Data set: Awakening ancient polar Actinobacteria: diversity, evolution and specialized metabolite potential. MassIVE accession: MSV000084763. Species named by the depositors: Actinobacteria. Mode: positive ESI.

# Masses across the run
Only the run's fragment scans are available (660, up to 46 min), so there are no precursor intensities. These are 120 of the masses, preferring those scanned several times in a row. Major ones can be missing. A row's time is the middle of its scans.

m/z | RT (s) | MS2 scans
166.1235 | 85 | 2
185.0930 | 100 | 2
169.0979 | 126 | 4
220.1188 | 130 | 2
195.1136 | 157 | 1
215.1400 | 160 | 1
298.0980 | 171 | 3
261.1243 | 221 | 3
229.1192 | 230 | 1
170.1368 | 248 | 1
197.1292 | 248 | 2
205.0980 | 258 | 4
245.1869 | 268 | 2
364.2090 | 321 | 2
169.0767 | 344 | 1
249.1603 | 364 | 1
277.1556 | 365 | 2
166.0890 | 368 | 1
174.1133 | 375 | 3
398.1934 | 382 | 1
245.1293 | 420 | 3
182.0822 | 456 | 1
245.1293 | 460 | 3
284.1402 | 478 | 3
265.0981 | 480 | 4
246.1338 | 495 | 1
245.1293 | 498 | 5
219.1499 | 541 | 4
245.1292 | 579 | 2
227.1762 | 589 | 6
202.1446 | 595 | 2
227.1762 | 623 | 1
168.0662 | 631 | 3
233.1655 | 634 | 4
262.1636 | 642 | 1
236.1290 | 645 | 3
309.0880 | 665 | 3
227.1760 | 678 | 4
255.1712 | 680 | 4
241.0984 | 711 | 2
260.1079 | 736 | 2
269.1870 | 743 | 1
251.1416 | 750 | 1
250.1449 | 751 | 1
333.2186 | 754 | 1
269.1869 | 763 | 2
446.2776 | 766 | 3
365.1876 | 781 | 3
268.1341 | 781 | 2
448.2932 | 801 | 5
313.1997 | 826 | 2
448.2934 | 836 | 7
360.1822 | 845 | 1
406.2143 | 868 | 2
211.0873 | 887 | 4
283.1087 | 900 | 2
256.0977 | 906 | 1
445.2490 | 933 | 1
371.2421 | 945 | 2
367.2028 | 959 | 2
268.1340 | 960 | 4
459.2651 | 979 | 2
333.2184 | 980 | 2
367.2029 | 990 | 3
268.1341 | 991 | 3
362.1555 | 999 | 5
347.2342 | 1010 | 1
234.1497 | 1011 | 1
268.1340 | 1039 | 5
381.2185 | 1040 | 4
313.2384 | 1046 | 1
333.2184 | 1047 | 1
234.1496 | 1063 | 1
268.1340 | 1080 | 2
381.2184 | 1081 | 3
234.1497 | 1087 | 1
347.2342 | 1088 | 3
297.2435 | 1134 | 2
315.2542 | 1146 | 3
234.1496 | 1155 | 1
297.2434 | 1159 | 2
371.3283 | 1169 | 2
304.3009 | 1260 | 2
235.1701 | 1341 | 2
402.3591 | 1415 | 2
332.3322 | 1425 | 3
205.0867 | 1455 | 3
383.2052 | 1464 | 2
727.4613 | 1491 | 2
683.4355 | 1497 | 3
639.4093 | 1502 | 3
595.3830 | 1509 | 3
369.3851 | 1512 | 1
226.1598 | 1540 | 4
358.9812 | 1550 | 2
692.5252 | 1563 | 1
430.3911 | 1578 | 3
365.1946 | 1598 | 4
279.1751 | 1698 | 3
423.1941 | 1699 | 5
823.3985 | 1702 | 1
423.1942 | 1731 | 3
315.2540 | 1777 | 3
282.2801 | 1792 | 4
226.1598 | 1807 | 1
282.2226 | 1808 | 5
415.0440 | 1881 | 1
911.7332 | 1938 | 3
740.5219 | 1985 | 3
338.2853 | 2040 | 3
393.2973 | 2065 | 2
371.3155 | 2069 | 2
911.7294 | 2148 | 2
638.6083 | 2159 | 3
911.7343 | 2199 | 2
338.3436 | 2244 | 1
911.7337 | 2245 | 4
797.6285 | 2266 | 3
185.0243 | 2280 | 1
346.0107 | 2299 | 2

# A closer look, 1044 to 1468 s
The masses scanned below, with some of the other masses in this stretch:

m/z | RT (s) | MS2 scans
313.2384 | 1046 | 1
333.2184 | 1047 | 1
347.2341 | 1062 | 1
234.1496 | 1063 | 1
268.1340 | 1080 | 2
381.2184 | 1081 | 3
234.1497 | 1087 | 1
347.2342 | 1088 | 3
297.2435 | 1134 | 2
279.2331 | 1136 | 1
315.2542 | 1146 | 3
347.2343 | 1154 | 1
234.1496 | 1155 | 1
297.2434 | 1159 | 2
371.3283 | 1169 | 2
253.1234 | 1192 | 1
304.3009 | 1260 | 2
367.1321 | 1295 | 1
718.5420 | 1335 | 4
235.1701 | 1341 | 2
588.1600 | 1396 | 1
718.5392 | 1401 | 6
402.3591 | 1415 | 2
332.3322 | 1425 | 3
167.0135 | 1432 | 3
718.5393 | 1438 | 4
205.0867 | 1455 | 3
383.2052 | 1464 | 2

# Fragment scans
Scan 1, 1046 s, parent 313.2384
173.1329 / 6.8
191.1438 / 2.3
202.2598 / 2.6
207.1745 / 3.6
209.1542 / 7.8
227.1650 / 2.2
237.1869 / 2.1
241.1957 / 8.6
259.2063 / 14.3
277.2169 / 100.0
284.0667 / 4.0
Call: Likely formula C18H32O4 ([M+H]+, ion C18H33O4+). Confidence 0.93.
Peak formulas, by exact mass: 209.1542: C13H21O2+; 241.1957: C18H25+; 259.2063: C18H27O+ loss of 3 H2O; 277.2169: C18H29O2+ loss of 2 H2O

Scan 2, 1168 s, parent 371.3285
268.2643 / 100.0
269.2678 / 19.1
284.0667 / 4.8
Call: Ion formula probably C21H43N2O3+. A better scan would help confirm this. Confidence 0.86.
Peak formulas, by exact mass: 268.2643: C17H34NO+

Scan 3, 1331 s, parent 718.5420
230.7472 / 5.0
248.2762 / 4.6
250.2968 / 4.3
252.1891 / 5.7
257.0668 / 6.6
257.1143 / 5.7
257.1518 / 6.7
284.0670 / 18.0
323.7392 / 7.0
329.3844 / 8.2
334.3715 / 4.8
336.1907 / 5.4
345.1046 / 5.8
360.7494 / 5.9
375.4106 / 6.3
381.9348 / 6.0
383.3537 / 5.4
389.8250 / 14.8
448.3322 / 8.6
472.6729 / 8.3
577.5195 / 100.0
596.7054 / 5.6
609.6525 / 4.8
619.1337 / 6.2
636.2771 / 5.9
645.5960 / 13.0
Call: [M+H]+ of PE 34:1, C39H76NO8P (rule-based lipid annotation). Only the total of carbons and double bonds is known.
Peak formulas, by exact mass: 257.1143: C9H22O6P+; 257.1518: C10H26O5P+; 383.3537: C24H47O3+; 577.5195: C37H69O4+

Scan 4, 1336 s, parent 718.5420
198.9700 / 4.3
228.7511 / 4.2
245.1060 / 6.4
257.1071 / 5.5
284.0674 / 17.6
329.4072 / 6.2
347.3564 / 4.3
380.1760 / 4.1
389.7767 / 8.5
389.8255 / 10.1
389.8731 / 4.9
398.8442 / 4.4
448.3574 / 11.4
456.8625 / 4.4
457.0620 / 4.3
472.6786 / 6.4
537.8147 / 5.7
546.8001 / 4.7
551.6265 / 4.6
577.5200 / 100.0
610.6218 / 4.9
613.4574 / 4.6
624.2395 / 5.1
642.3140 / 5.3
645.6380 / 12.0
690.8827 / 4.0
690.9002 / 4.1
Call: Lipid: PE 34:1 (C39H76NO8P, [M+H]+). Sum composition; the individual chains are not resolved.
Peak formulas, by exact mass: 448.3574: C24H51NO4P+; 577.5200: C37H69O4+

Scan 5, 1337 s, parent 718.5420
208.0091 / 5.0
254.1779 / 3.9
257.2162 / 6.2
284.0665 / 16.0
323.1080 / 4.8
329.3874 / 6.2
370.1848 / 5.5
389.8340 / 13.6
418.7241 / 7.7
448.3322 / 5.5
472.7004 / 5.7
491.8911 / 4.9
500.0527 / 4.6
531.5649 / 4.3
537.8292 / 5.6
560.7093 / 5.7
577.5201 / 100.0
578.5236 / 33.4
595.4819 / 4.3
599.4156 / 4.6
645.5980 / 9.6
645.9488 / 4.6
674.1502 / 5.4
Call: Level 3: PE 34:1 | C39H76NO8P | [M+H]+. Only the total of carbons and double bonds is known.
Peak formulas, by exact mass: 577.5201: C37H69O4+

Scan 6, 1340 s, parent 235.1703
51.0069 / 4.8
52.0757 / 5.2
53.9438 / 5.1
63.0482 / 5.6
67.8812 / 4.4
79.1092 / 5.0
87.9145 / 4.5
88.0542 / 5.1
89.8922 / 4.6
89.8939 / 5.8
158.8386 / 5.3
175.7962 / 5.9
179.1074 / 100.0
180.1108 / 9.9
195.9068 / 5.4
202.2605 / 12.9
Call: Composition C15H23O2+; not identified further. Confidence 0.91.
Peak formulas, by exact mass: 179.1074: C11H15O2+ loss of C4H8

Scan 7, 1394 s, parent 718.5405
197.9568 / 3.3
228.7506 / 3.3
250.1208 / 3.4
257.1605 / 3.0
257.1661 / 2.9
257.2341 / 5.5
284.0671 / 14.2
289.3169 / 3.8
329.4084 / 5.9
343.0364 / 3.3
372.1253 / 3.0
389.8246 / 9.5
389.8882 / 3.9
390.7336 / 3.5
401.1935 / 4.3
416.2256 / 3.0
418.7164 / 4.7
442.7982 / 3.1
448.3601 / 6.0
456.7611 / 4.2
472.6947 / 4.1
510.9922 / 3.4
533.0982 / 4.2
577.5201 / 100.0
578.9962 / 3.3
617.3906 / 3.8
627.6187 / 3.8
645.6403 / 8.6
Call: PE 34:1, C39H76NO8P, [M+H]+; phosphatidylethanolamine by its class-specific fragments.
Peak formulas, by exact mass: 577.5201: C37H69O4+

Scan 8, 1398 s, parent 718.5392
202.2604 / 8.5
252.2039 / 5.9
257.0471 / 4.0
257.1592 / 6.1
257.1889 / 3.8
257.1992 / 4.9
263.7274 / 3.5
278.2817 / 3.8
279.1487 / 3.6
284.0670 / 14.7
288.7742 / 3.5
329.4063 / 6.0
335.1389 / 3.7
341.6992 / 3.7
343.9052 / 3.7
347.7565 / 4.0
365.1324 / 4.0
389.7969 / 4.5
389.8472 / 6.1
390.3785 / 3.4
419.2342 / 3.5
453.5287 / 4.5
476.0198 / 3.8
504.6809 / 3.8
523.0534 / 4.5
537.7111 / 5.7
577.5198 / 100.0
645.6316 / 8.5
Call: Fragments are those of a phosphatidylethanolamine. Mass fits PE 34:1, C39H76NO8P, as [M+H]+.
Peak formulas, by exact mass: 577.5198: C37H69O4+

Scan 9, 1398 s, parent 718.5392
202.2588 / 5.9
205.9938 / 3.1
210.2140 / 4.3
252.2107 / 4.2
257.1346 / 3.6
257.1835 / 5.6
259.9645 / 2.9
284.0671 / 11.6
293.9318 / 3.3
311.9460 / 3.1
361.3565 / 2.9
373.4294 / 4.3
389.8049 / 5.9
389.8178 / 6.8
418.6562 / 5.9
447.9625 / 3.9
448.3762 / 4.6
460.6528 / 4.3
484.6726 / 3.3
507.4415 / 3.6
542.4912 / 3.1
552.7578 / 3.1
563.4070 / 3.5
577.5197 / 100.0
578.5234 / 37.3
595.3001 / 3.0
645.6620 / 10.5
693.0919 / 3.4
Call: phosphatidylethanolamine; PE 34:1; C39H76NO8P; [M+H]+. Sum composition; the individual chains are not resolved.
Peak formulas, by exact mass: 577.5197: C37H69O4+

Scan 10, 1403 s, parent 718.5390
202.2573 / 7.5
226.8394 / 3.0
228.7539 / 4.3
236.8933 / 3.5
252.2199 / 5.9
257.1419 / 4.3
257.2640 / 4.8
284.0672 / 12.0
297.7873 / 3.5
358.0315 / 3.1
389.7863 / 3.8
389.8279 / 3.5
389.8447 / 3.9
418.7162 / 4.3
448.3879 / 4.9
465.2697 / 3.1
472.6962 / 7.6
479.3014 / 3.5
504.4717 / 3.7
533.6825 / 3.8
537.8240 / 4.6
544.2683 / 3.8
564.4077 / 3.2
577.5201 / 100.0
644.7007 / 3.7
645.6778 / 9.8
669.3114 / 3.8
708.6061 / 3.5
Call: [M+H]+ of PE 34:1, C39H76NO8P (rule-based lipid annotation).
Peak formulas, by exact mass: 577.5201: C37H69O4+

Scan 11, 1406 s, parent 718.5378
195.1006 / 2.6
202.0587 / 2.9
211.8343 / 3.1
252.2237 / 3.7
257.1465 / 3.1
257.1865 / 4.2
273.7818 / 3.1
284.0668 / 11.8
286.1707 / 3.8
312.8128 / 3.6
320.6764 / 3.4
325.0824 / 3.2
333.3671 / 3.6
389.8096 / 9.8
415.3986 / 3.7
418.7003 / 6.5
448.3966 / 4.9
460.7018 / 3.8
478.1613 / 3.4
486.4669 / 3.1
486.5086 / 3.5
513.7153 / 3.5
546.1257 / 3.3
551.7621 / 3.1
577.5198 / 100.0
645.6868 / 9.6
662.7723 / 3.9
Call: phosphatidylethanolamine; PE 34:1; C39H76NO8P; [M+H]+.
Peak formulas, by exact mass: 577.5198: C37H69O4+

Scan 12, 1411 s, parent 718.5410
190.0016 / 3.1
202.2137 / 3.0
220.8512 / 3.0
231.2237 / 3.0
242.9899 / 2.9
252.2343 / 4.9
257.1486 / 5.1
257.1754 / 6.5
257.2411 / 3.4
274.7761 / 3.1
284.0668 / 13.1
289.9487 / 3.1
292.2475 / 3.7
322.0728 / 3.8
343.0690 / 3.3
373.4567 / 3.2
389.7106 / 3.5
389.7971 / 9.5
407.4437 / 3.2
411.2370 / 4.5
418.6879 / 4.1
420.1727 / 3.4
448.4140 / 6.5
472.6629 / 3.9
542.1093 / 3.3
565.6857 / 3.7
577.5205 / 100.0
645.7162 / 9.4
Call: PE 34:1, C39H76NO8P, [M+H]+; phosphatidylethanolamine by its class-specific fragments. Only the total of carbons and double bonds is known.
Peak formulas, by exact mass: 257.1754: C14H25O4+; 448.4140: C29H54NO2+; 577.5205: C37H69O4+

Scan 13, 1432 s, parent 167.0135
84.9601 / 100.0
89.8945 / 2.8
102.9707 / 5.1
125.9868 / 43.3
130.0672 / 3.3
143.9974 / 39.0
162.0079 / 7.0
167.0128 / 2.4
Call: Reads as inorganic or metal-containing ion. Confidence 0.80.

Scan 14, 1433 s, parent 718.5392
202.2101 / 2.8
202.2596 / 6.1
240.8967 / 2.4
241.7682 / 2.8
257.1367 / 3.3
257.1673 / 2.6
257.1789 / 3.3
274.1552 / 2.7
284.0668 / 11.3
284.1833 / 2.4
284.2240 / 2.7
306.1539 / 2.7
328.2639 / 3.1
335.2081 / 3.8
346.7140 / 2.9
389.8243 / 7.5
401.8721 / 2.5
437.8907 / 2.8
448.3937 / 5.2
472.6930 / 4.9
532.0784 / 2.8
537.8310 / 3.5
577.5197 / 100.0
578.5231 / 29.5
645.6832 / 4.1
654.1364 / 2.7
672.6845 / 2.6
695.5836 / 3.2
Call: Fragments are those of a phosphatidylethanolamine. Mass fits PE 34:1, C39H76NO8P, as [M+H]+.
Peak formulas, by exact mass: 448.3937: C25H55NO3P+; 577.5197: C37H69O4+

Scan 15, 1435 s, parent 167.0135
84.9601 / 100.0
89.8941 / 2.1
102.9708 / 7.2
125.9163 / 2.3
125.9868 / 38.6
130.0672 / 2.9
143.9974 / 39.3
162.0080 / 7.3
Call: Reads as inorganic or metal-containing ion. Confidence 0.80.

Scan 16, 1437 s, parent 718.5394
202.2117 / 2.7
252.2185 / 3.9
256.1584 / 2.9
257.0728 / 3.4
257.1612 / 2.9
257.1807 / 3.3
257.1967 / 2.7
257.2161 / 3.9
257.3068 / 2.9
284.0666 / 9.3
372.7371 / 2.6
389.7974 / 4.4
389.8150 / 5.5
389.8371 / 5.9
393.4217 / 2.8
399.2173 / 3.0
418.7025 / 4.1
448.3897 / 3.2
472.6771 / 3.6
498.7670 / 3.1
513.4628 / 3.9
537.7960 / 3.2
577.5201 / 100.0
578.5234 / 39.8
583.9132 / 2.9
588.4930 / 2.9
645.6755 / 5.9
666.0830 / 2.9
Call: Fragments are those of a phosphatidylethanolamine. Mass fits PE 34:1, C39H76NO8P, as [M+H]+. Sum composition; the individual chains are not resolved.
Peak formulas, by exact mass: 577.5201: C37H69O4+

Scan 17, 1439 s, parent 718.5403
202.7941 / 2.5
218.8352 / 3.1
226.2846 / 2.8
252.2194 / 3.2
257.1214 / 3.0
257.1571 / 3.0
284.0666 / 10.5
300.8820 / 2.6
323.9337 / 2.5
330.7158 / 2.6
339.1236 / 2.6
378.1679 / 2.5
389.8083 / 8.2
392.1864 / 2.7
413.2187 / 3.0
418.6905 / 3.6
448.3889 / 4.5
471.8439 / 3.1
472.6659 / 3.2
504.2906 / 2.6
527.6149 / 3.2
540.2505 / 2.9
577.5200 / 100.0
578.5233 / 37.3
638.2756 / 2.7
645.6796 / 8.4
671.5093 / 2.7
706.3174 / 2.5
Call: PE 34:1, C39H76NO8P, [M+H]+; phosphatidylethanolamine by its class-specific fragments.
Peak formulas, by exact mass: 577.5200: C37H69O4+

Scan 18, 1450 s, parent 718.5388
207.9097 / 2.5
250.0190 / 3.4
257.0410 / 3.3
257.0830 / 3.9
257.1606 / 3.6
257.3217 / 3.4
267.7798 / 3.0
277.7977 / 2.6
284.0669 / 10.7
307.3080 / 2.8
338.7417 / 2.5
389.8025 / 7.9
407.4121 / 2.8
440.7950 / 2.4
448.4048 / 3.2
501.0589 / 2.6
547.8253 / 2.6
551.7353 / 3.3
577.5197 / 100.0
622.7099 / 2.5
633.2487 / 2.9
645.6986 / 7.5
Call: Level 3: PE 34:1 | C39H76NO8P | [M+H]+. Only the total of carbons and double bonds is known.
Peak formulas, by exact mass: 577.5197: C37H69O4+

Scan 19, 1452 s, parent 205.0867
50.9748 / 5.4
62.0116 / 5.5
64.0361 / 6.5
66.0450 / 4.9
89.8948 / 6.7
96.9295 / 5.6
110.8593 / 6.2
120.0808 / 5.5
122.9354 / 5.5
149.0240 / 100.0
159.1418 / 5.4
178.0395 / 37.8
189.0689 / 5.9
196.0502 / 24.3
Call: Composition C12H13O3+; not identified further. A better scan would help confirm this. Confidence 0.91.
Peak formulas, by exact mass: 149.0240: C8H5O3+ loss of C4H8

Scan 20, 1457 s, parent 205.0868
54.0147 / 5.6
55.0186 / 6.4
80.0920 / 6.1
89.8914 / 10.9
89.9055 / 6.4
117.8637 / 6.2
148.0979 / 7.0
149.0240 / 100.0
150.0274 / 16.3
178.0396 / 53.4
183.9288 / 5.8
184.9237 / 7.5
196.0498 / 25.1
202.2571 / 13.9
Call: Composition C12H13O3+; not identified further. A better scan would help confirm this. Some main peaks are unassigned, so the spectrum may be mixed.

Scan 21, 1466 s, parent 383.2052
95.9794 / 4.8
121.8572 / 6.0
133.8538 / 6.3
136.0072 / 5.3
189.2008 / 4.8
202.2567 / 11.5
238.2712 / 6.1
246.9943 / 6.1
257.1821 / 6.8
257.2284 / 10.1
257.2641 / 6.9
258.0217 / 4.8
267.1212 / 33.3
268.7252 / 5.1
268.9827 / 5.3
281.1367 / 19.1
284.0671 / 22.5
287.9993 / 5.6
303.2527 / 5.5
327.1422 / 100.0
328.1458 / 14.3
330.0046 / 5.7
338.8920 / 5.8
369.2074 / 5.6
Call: Tentatively Tributyl citrate, CCCCOC(=O)CC(O)(CC(=O)OCCCC)C(=O)OCCCC or a related isomer (C18H32O7, [M+Na]+). Confidence 0.65.
Peak formulas, by exact mass: 267.1212: C12H20NaO5+; 281.1367: C13H22NaO5+; 327.1422: C14H24NaO7+ loss of C4H8
Candidates for C18H32O7 [M+Na]+, with the chance of each: Tributyl citrate, CCCCOC(=O)CC(O)(CC(=O)OCCCC)C(=O)OCCCC: 0.43; C#CCOCCOCCOCCOCCOCCC(=O)OC(C)(C)C: 0.08; not listed: 0.49

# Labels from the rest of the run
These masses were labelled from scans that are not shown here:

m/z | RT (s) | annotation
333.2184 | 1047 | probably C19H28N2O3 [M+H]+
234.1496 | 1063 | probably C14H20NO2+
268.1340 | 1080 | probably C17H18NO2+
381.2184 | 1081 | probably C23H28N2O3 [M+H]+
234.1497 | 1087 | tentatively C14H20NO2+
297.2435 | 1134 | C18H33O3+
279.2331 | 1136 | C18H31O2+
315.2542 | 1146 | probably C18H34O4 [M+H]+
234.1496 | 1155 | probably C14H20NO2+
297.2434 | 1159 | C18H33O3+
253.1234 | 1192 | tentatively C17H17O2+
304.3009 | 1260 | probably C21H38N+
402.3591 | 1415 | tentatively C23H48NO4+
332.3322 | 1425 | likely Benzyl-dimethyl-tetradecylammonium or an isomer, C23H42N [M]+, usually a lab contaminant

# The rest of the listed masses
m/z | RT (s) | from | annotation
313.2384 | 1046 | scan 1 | probably C18H32O4 [M+H]+
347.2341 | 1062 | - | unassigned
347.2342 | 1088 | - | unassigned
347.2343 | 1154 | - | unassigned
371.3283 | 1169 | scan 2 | tentatively C21H43N2O3+
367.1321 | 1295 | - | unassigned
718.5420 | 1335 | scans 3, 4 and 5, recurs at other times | PE 34:1, C39H76NO8P [M+H]+ (perhaps background, or a peak's tail)
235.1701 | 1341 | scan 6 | C15H23O2+
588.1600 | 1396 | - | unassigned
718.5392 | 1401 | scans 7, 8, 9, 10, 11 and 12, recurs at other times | PE 34:1, C39H76NO8P [M+H]+ (perhaps background, or a peak's tail)
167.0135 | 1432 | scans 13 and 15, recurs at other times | probably an inorganic or metal-containing ion (perhaps background, or a peak's tail)
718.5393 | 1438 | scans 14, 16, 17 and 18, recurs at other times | PE 34:1, C39H76NO8P [M+H]+ (perhaps background, or a peak's tail)
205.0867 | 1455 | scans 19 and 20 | probably C12H13O3+
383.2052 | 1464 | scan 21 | tentatively Tributyl citrate or an isomer, C18H32O7 [M+Na]+, usually a lab contaminant